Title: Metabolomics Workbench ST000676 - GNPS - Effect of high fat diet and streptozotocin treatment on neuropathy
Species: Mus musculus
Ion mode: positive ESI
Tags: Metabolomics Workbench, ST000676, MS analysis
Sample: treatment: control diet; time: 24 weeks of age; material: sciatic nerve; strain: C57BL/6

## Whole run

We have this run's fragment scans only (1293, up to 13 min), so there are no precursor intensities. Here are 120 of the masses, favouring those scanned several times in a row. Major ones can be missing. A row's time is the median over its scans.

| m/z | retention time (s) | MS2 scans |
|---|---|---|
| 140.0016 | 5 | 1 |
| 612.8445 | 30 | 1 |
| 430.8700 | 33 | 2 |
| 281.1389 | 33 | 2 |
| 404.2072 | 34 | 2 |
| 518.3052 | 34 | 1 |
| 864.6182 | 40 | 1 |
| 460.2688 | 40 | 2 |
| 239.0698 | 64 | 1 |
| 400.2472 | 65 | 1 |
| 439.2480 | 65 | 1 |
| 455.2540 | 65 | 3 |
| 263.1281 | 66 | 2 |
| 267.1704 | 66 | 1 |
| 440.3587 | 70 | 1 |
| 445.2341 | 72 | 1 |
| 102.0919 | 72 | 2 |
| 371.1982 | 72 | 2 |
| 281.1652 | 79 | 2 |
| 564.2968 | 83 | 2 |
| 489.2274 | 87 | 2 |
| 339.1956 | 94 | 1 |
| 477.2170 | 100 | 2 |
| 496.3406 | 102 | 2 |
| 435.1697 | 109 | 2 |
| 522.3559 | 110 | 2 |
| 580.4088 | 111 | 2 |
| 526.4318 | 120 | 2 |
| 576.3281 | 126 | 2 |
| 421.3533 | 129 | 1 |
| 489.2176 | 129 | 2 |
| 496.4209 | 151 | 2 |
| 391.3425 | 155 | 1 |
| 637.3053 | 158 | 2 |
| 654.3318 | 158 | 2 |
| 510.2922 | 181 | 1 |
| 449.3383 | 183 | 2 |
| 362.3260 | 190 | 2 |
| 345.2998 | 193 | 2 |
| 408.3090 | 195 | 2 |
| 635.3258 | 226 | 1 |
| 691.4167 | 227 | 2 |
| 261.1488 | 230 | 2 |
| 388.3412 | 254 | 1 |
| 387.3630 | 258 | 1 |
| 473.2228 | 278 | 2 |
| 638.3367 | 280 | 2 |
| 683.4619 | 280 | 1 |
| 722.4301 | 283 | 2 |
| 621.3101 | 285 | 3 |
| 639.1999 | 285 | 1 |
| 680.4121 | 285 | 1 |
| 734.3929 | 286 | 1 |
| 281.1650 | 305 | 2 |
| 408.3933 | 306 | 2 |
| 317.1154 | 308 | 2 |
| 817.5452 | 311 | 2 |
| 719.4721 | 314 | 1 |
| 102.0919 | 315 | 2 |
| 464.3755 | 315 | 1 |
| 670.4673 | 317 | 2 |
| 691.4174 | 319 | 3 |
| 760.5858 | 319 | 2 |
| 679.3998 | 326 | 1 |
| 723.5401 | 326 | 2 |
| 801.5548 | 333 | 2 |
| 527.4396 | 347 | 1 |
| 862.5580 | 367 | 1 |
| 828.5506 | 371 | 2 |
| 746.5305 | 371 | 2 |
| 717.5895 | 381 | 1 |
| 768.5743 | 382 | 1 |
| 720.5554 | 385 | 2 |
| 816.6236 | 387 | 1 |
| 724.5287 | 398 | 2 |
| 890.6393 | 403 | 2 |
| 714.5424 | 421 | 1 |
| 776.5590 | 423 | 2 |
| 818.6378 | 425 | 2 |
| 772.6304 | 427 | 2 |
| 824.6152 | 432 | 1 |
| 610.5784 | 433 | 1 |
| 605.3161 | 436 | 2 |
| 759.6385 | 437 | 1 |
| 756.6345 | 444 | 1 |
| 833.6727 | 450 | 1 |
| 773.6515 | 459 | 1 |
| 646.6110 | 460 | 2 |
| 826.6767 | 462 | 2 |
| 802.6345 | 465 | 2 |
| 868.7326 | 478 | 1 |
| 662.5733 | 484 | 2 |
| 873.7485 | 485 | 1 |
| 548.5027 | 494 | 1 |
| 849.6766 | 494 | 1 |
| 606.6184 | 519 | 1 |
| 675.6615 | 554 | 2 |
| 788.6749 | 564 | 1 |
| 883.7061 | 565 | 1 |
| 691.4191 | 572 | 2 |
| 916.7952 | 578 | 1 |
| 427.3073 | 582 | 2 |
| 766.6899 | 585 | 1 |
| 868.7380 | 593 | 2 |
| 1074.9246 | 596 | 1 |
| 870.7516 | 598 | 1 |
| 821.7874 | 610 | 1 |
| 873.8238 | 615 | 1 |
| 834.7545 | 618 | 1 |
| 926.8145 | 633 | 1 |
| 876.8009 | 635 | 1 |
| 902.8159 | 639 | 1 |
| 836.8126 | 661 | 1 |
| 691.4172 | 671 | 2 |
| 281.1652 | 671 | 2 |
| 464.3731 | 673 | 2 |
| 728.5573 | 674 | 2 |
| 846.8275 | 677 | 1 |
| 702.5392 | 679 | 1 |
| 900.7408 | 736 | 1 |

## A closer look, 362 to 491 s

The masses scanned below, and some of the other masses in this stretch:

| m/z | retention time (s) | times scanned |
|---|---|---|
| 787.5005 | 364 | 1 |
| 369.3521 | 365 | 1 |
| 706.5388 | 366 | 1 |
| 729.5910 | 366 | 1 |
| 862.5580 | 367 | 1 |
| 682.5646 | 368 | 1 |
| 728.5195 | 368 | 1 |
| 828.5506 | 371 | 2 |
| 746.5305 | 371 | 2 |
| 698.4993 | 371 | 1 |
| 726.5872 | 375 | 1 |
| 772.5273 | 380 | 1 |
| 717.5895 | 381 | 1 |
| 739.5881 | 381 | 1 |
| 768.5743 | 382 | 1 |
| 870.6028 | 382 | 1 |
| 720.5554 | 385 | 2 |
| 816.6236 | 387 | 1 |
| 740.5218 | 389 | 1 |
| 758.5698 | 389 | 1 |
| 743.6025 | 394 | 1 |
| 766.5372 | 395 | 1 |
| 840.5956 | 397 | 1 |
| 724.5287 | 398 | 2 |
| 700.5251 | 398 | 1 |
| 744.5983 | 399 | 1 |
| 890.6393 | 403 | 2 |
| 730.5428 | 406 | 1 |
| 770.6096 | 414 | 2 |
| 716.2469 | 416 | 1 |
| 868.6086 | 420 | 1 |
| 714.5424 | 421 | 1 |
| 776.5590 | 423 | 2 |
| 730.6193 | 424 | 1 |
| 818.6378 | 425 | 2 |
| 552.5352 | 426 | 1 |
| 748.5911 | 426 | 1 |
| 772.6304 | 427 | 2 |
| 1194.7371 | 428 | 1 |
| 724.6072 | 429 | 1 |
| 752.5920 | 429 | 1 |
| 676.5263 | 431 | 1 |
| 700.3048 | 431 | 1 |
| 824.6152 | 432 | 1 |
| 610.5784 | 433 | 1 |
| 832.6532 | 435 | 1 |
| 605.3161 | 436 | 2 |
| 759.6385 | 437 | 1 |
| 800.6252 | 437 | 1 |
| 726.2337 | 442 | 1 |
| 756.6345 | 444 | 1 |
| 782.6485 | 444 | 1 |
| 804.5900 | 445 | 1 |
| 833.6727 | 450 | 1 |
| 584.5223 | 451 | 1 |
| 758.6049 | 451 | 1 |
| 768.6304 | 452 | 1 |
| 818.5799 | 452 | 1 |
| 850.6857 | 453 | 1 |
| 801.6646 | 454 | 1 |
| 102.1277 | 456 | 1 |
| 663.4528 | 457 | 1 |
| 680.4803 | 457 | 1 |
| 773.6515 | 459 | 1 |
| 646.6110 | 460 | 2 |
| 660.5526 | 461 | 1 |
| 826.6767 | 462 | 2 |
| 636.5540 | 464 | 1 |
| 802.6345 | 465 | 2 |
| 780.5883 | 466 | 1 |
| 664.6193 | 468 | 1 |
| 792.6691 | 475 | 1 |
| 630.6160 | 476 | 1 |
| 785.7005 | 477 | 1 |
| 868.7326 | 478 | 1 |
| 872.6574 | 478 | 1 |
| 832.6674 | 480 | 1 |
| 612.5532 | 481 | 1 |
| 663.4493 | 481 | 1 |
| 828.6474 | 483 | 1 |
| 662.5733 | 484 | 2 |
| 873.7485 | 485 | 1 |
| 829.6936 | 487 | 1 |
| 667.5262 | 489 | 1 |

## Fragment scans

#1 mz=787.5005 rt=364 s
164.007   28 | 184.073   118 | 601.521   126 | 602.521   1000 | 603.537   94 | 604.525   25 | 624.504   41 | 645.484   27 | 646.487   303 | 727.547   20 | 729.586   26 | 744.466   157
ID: Ion formula probably C44H77KO7P+. Another ion of the same compound would help confirm this.

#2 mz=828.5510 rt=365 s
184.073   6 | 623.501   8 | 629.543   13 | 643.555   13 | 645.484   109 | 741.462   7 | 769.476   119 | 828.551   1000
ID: C46H80NNaO8P+; most likely C46H80NO8P as [M+Na]+. No structure assigned. Likely class: Glycerophospholipids.
Peak assignments: 769.476: C43H71NaO8P+; 828.551: C46H80NNaO8P+ precursor

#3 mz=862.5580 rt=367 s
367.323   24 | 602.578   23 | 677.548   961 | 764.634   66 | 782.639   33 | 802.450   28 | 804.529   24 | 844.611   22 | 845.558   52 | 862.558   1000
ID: phosphatidylserine; PS 42:7; C48H80NO10P; [M+H]+.

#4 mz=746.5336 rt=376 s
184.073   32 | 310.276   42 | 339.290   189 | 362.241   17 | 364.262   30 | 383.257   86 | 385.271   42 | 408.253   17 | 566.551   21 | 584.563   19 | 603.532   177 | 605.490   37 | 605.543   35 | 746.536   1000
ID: C40H77NO9P+; most likely C40H76NO9P as [M+H]+. No structure assigned. This scan alone may not settle the call.
Peak assignments: 184.073: C5H15NO4P+; 310.276: C19H36NO2+; 339.290: C21H39O3+; 566.551: C36H72NO3+; 584.563: C36H74NO4+; 603.532: C39H71O4+; 605.490: C34H70O6P+; 746.536: C40H77NO9P+ precursor

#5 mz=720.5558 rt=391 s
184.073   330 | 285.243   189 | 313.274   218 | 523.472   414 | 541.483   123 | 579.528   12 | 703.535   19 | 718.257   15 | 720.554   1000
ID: Level 3: PC 31:0 | C39H78NO8P | [M+H]+.
Peak assignments: 184.073: C5H15NO4P+; 285.243: C17H33O3+; 313.274: C19H37O3+; 523.472: C33H63O4+; 541.483: C33H65O5+; 720.554: C39H79NO8P+ precursor

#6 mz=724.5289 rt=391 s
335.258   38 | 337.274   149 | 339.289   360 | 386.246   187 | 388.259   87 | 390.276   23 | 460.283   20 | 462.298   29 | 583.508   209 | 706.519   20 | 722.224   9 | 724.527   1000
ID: A weak lead: PE O-36:5, C41H74NO7P, [M+H]+.
Peak assignments: 335.258: C21H35O3+; 337.274: C21H37O3+; 339.289: C21H39O3+; 388.259: C20H39NO4P+; 460.283: C23H43NO6P+; 462.298: C23H45NO6P+; 583.508: C39H67O3+; 706.519: C41H73NO6P+; 724.527: C41H75NO7P+ precursor

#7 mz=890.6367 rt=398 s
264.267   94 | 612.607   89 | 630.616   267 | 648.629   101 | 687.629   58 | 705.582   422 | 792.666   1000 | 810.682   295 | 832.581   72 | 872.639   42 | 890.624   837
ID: A weak lead: SHexCer 42:2;O2, C48H91NO11S, [M+H]+.
Peak assignments: 264.267: C18H34N+; 630.616: C42H80NO2+; 648.629: C42H82NO3+; 792.666: C48H90NO7+; 810.682: C48H92NO8+

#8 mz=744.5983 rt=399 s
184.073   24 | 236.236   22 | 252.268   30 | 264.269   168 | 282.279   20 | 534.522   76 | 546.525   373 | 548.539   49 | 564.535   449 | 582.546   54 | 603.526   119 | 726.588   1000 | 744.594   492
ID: A weak lead: HexCer 36:1;O3, C42H81NO9, [M+H]+.
Peak assignments: 264.269: C18H34N+; 534.522: C35H68NO2+; 546.525: C36H68NO2+; 548.539: C36H70NO2+; 564.535: C36H70NO3+; 582.546: C36H72NO4+; 726.588: C42H80NO8+; 744.594: C42H82NO9+ precursor

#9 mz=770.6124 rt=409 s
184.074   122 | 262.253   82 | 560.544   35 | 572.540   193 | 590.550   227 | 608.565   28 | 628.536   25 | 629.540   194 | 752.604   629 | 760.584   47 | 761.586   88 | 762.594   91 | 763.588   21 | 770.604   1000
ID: Precursor loses H2O to 752.604, C6H12O6 to 590.550. No confident formula. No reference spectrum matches.

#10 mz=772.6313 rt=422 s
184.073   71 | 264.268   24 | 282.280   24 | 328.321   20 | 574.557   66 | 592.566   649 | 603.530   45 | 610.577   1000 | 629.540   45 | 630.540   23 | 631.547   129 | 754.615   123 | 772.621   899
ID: C44H86NO9+; most likely C44H85NO9 as [M+H]+. No structure assigned. Likely class: Sphingolipids.
Peak assignments: 574.557: C38H72NO2+; 592.566: C38H74NO3+; 610.577: C38H76NO4+; 629.540: C37H73O7+; 631.547: C37H75O7+; 754.615: C44H84NO8+; 772.621: C44H86NO9+ precursor

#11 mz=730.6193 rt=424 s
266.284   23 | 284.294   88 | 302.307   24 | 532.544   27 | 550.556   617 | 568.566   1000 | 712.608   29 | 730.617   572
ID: Probably HexCer 36:0;O2, C42H83NO8, as [M+H]+.
Peak assignments: 284.294: C18H38NO+; 550.556: C36H72NO2+; 568.566: C36H74NO3+; 730.617: C42H84NO8+ precursor

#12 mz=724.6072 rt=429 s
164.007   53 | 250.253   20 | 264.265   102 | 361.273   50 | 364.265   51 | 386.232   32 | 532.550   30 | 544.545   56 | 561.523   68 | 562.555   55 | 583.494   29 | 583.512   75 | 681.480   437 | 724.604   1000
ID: Ion formula C43H82NO7+; adduct and structure open. This scan alone may not settle the call.

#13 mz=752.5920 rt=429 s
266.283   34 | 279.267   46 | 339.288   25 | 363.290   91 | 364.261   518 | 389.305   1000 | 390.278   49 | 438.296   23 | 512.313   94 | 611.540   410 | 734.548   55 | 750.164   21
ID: Tentative formulas, best first: C44H83NO6P+ 0.37. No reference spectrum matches.

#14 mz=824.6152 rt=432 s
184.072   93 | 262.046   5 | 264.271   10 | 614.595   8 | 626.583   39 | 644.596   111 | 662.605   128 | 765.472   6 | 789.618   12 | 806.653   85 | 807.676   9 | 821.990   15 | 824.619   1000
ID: Ion formula probably C47H87NO8P+.
Peak assignments: 184.072: C5H15NO4P+; 262.046: C9H13NO6P+; 644.596: C42H78NO3+; 824.619: C47H87NO8P+ precursor

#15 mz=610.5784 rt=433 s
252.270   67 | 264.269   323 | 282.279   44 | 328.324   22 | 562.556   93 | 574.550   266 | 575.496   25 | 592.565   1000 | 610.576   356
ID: A weak lead: Cer 38:1;O3, C38H75NO4, [M+H]+. This scan alone may not settle the call.
Peak assignments: 252.270: C17H34N+; 264.269: C18H34N+; 282.279: C18H36NO+; 562.556: C37H72NO2+; 592.565: C38H74NO3+; 610.576: C38H76NO4+ precursor

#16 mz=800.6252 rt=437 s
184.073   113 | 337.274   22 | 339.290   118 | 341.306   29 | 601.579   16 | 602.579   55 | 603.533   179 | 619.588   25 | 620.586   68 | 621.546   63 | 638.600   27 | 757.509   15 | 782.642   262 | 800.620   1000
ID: Fragments are those of a monogalactosyldiacylglycerol. Mass fits MGDG 18:1_18:1, C45H82O10, as [M+NH4]+.
Peak assignments: 337.274: C21H37O3+; 339.290: C21H39O3+; 341.306: C21H41O3+; 603.533: C39H71O4+; 621.546: C39H73O5+; 800.620: C45H86NO10+ precursor

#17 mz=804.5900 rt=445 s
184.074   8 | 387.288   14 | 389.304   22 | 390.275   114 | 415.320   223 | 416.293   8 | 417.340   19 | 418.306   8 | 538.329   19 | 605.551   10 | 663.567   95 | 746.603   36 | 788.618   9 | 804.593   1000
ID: A weak lead: PE O-42:7, C47H82NO7P, [M+H]+.
Peak assignments: 387.288: C25H39O3+; 389.304: C25H41O3+; 390.275: C20H41NO4P+; 415.320: C27H43O3+; 538.329: C29H49NO6P+; 605.551: C39H73O4+; 804.593: C47H83NO7P+ precursor

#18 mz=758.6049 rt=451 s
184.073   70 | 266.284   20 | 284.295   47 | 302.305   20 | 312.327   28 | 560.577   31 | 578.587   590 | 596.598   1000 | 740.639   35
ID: Ion formula probably C43H85NO7P+. Another ion of the same compound would help confirm this.
Peak assignments: 184.073: C5H15NO4P+; 284.295: C18H38NO+; 578.587: C38H76NO2+; 596.598: C38H78NO3+

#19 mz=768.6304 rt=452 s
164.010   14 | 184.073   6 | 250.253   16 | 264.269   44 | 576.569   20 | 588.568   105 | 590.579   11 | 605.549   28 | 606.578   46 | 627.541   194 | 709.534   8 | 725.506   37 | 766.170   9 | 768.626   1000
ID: Precursor loses C6H10O5 to 606.578, C6H12O6 to 588.568. No confident formula. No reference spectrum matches.

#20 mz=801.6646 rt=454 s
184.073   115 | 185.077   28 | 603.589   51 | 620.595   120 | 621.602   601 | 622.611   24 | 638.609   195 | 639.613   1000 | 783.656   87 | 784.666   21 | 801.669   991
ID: Precursor loses C6H10O5 to 639.613, C6H12O6 to 621.602. No confident formula. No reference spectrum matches.

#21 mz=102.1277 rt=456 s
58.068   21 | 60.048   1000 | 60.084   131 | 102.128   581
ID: Ion formula probably C6H16N+.

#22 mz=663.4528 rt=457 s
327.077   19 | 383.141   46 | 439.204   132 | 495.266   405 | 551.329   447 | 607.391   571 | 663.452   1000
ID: C42H63O4P, seen as [M+H]+. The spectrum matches Tris(2,4-di-tert-butylphenyl)phosphate, CC(C)(C)c1ccc(OP(=O)(Oc2ccc(C(C)(C)C)cc2C(C)(C)C)Oc2ccc(C(C)(C)C)cc2C(C)(C)C)c(C(C)(C)C)c1 (MSI level 2).
Peak assignments: 383.141: C22H24O4P+; 439.204: C26H32O4P+; 495.266: C30H40O4P+; 551.329: C34H48O4P+; 607.391: C38H56O4P+; 663.452: C42H64O4P+ precursor

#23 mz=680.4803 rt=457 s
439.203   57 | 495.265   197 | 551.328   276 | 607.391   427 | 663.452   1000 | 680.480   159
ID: Comes out with scan 22, and the two masses fit one molecule, C42H63O4P, as [M+H]+ there and [M+NH4]+ here. Tentatively Tris(2,4-di-tert-butylphenyl)phosphate, CC(C)(C)c1ccc(OP(=O)(Oc2ccc(C(C)(C)C)cc2C(C)(C)C)Oc2ccc(C(C)(C)C)cc2C(C)(C)C)c(C(C)(C)C)c1 (C42H63O4P, [M+NH4]+).
Peak assignments: 439.203: C26H32O4P+; 495.265: C30H40O4P+; 551.328: C34H48O4P+; 607.391: C38H56O4P+; 663.452: C42H64O4P+; 680.480: C42H67NO4P+ precursor
Candidates for C42H63O4P [M+NH4]+, with the chance of each: Tris(2,4-di-tert-butylphenyl)phosphate, CC(C)(C)c1ccc(OP(=O)(Oc2ccc(C(C)(C)C)cc2C(C)(C)C)Oc2ccc(C(C)(C)C)cc2C(C)(C)C)c(C(C)(C)C)c1: 61%; tris(3,5-ditert-butylphenyl) phosphate, CC(C)(C)c1cc(OP(=O)(Oc2cc(C(C)(C)C)cc(C(C)(C)C)c2)Oc2cc(C(C)(C)C)cc(C(C)(C)C)c2)cc(C(C)(C)C)c1: 4%; other: 35%

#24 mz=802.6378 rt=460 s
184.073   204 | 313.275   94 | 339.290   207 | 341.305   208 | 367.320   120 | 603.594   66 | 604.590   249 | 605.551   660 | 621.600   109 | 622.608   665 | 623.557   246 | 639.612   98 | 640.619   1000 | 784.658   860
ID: Ion formula probably C45H89NO8P+.
Peak assignments: 184.073: C5H15NO4P+; 313.275: C19H37O3+; 339.290: C21H39O3+; 341.305: C21H41O3+; 367.320: C23H43O3+; 605.551: C39H73O4+; 621.600: C44H77O+; 639.612: C44H79O2+

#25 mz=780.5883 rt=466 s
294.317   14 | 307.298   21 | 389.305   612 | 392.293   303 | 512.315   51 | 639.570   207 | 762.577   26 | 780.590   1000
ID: A weak lead: PE O-40:5, C45H82NO7P, [M+H]+.
Peak assignments: 389.305: C25H41O3+; 512.315: C27H47NO6P+; 639.570: C43H75O3+; 762.577: C45H81NO6P+; 780.590: C45H83NO7P+ precursor

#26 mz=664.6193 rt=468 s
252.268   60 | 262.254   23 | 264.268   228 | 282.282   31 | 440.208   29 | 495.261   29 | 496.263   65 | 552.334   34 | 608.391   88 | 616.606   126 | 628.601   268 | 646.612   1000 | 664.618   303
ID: A weak lead: Cer 42:2;O3, C42H81NO4, [M+H]+.
Peak assignments: 252.268: C17H34N+; 264.268: C18H34N+; 616.606: C41H78NO2+; 628.601: C42H78NO2+; 646.612: C42H80NO3+; 664.618: C42H82NO4+ precursor

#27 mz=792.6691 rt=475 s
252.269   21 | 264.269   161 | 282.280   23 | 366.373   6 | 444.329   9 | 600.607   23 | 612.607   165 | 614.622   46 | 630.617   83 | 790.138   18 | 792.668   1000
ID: Ion formula probably C48H90NO7+.
Peak assignments: 252.269: C17H34N+; 264.269: C18H34N+; 282.280: C18H36NO+; 444.329: C24H46NO6+; 600.607: C41H78NO+; 612.607: C42H78NO+; 614.622: C42H80NO+; 630.617: C42H80NO2+; 792.668: C48H90NO7+ precursor

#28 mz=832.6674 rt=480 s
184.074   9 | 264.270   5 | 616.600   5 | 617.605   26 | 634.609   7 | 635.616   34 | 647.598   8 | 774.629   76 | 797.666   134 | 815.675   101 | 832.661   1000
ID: Ion formula probably C48H91NNaO8+.

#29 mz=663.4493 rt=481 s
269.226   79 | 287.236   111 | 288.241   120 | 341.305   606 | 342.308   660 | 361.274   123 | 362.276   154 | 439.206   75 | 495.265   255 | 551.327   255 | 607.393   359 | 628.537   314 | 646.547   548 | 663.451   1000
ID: Ion formula probably C42H64O4P+.

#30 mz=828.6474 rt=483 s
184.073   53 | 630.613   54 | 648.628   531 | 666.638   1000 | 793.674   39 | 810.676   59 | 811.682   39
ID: Ion formula probably C47H91NO8P+. This scan alone may not settle the call.
Peak assignments: 184.073: C5H15NO4P+; 648.628: C42H82NO3+; 666.638: C42H84NO4+

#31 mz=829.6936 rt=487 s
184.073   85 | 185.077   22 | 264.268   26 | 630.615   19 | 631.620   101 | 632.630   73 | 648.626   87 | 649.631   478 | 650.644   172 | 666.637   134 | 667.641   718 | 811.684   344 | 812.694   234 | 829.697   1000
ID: Probably HexCer 42:1;O3, C48H93NO9, as [M+H]+. The selected precursor is its M+1 isotope peak.

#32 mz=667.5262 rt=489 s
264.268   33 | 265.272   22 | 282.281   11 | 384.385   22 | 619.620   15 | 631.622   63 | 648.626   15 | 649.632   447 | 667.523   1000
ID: Ion formula C41H72NaO5+; adduct and structure open. Another ion of the same compound would help confirm this.

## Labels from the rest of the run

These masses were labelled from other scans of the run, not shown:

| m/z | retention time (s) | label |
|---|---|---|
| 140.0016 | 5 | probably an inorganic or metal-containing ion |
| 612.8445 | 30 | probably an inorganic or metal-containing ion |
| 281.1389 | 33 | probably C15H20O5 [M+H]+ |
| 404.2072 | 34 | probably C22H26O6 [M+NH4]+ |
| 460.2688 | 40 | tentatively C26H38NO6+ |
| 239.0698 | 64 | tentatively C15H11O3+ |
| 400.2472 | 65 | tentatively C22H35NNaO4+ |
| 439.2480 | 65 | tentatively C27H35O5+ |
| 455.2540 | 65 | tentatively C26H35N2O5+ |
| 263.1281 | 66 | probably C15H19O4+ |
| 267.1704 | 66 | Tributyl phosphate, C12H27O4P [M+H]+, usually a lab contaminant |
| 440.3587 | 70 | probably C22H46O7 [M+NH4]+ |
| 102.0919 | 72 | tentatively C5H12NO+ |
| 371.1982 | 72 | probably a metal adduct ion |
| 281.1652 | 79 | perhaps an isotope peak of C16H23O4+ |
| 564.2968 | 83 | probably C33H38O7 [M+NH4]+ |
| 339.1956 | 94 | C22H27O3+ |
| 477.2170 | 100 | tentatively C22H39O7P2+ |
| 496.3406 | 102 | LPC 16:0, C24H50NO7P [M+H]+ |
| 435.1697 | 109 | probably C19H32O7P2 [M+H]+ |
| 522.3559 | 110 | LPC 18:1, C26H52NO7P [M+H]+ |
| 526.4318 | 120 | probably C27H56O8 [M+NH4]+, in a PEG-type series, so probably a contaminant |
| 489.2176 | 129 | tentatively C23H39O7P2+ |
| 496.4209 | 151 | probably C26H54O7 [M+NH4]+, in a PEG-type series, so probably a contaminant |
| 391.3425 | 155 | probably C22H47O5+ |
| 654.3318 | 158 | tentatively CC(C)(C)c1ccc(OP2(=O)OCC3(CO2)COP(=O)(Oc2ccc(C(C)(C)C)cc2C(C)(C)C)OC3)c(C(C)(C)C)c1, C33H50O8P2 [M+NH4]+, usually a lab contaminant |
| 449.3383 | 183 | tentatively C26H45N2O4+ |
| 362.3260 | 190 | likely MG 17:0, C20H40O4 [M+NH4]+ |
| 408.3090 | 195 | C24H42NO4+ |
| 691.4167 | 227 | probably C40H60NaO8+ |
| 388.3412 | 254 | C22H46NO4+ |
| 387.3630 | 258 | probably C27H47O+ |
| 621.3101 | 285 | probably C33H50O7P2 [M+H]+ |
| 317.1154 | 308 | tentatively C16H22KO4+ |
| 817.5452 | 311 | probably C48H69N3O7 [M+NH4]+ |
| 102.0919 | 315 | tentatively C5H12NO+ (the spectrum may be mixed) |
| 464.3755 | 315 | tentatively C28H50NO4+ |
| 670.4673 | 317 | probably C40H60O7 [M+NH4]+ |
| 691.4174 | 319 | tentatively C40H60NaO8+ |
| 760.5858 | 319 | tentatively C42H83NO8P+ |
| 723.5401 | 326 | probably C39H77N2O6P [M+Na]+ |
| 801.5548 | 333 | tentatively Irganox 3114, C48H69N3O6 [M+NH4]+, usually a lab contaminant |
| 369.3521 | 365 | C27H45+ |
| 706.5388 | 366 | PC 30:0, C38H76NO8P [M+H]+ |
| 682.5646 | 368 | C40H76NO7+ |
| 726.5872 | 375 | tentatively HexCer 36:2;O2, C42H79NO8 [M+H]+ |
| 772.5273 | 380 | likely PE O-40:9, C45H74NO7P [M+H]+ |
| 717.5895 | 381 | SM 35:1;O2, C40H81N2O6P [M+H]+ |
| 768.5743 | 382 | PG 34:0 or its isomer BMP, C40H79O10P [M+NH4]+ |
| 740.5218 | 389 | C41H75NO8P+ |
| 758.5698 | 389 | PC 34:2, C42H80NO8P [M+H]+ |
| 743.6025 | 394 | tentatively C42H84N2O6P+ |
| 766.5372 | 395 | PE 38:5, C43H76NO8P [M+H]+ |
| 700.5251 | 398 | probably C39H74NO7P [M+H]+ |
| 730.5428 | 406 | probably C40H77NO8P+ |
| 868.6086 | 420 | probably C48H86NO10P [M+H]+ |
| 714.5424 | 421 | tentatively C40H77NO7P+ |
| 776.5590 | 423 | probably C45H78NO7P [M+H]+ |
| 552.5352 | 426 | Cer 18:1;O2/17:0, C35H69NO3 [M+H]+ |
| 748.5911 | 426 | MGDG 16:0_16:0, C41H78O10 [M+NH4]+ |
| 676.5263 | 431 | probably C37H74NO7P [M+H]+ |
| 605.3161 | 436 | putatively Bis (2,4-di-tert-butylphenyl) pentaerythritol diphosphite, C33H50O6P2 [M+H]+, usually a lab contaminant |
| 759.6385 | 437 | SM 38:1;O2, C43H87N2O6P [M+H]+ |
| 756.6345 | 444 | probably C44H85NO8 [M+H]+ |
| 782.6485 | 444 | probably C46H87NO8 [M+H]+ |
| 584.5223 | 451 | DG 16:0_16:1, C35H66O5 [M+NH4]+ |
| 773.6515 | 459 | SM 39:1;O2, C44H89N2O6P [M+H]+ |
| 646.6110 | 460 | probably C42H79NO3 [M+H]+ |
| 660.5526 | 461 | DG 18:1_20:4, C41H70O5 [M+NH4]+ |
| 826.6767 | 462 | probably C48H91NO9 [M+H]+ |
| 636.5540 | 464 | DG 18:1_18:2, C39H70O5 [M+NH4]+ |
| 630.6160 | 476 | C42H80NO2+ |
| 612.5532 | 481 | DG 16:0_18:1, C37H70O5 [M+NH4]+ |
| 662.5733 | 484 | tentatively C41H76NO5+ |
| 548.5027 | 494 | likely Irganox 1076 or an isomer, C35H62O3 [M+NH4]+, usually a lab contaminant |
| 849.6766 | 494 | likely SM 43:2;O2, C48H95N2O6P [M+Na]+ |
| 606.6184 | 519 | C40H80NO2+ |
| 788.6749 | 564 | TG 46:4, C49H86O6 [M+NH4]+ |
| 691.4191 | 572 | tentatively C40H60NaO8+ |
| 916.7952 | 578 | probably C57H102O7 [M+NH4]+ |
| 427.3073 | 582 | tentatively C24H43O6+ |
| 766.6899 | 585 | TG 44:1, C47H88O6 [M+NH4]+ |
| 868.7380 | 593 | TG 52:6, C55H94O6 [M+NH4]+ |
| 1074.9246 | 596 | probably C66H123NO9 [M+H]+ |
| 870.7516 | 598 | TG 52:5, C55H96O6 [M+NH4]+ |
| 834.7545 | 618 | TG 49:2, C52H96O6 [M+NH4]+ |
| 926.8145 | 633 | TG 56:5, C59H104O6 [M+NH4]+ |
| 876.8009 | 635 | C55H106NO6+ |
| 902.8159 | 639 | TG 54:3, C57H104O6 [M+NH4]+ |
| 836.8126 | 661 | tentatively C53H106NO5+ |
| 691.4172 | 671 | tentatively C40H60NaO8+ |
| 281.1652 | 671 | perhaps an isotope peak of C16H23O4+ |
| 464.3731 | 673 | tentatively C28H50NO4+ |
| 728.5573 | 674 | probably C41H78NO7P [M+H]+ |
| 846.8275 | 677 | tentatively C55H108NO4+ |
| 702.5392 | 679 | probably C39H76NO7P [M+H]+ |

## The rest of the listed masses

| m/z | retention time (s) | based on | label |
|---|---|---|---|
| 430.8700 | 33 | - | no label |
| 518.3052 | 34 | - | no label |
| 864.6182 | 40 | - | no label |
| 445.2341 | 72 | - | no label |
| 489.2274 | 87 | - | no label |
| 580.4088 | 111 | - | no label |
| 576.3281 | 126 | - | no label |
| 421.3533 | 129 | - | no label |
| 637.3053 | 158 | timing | probably [M+H]+ of the molecule that gives 654.3318 (C33H50O8P2), usually a lab contaminant |
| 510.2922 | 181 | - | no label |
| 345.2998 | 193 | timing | probably [M+H]+ of the molecule that gives 362.3260 (likely MG 17:0) |
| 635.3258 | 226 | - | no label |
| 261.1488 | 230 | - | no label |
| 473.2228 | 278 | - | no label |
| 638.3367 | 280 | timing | probably [M+NH4]+ of the molecule that gives 621.3101 (C33H50O7P2) |
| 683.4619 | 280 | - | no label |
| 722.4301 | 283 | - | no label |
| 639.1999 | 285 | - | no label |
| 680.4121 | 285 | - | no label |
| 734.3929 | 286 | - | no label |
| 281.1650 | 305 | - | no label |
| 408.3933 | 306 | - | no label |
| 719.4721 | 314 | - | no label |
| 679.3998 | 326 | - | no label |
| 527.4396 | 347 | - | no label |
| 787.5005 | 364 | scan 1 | tentatively C44H77KO7P+ |
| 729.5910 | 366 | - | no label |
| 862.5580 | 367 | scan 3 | PS 42:7, C48H80NO10P [M+H]+ |
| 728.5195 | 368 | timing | probably [M+Na]+ of the molecule that gives 706.5388 (PC 30:0) |
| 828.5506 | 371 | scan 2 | probably C46H80NO8P [M+Na]+ |
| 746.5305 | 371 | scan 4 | probably C40H76NO9P [M+H]+ |
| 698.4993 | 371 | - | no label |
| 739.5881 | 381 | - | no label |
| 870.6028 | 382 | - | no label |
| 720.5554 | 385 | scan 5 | PC 31:0, C39H78NO8P [M+H]+ |
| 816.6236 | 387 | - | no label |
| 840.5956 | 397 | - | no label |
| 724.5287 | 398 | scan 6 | tentatively PE O-36:5, C41H74NO7P [M+H]+ |
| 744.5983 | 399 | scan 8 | tentatively HexCer 36:1;O3, C42H81NO9 [M+H]+ |
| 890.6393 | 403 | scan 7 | tentatively SHexCer 42:2;O2, C48H91NO11S [M+H]+ |
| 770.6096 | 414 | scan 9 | no label |
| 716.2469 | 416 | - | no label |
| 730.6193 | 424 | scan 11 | likely HexCer 36:0;O2, C42H83NO8 [M+H]+ |
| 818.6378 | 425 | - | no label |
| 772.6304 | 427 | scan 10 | probably C44H85NO9 [M+H]+ |
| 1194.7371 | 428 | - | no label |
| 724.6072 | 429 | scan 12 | probably C43H82NO7+ |
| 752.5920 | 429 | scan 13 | no label |
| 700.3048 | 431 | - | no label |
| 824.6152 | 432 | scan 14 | tentatively C47H87NO8P+ |
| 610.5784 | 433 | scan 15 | tentatively Cer 38:1;O3, C38H75NO4 [M+H]+ |
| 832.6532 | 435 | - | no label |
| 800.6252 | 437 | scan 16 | MGDG 18:1_18:1, C45H82O10 [M+NH4]+ |
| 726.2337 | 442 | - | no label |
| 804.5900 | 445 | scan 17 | tentatively PE O-42:7, C47H82NO7P [M+H]+ |
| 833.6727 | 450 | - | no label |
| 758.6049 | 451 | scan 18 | tentatively C43H85NO7P+ |
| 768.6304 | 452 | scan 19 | no label |
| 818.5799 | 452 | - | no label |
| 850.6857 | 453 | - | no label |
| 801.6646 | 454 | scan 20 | no label |
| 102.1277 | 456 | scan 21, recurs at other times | tentatively C6H16N+ (perhaps background, or a peak's tail) |
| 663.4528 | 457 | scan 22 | putatively Tris(2,4-di-tert-butylphenyl)phosphate, C42H63O4P [M+H]+, usually a lab contaminant |
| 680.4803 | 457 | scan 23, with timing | probably [M+NH4]+ of the molecule that gives 663.4528 (putatively Tris(2,4-di-tert-butylphenyl)phosphate), usually a lab contaminant |
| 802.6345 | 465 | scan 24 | tentatively C45H89NO8P+ |
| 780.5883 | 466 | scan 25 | tentatively PE O-40:5, C45H82NO7P [M+H]+ |
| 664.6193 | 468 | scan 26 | tentatively Cer 42:2;O3, C42H81NO4 [M+H]+ |
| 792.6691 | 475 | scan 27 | tentatively C48H90NO7+ |
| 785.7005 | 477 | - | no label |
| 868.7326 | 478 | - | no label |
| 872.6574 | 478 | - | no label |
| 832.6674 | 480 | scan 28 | tentatively C48H91NNaO8+ |
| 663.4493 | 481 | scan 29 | tentatively C42H64O4P+ |
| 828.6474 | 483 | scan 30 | tentatively C47H91NO8P+ |
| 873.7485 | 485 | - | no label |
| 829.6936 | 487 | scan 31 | perhaps an isotope peak of C48H94NO9+ |
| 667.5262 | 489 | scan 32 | probably C41H72NaO5+ |
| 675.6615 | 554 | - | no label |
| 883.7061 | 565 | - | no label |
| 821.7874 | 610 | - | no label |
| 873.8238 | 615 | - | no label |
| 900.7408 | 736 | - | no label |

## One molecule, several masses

- At 158 s, 2 masses probably come from one molecule, tentatively CC(C)(C)c1ccc(OP2(=O)OCC3(CO2)COP(=O)(Oc2ccc(C(C)(C)C)cc2C(C)(C)C)OC3)c(C(C)(C)C)c1 (C33H50O8P2), usually a lab contaminant: 654.3318 [M+NH4]+ and 637.3053 [M+H]+.
- At 190 s, 2 masses probably come from one molecule, likely MG 17:0 (C20H40O4): 362.3260 [M+NH4]+ and 345.2998 [M+H]+.
- At 285 s, 2 masses probably come from one molecule, C33H50O7P2: 621.3101 [M+H]+ and 638.3367 [M+NH4]+.
- At 366 s, 2 masses probably come from one molecule, PC 30:0 (C38H76NO8P): 706.5388 [M+H]+ and 728.5195 [M+Na]+.
- At 457 s, 2 masses probably come from one molecule, putatively Tris(2,4-di-tert-butylphenyl)phosphate (C42H63O4P), usually a lab contaminant: 663.4528 [M+H]+ and 680.4803 [M+NH4]+.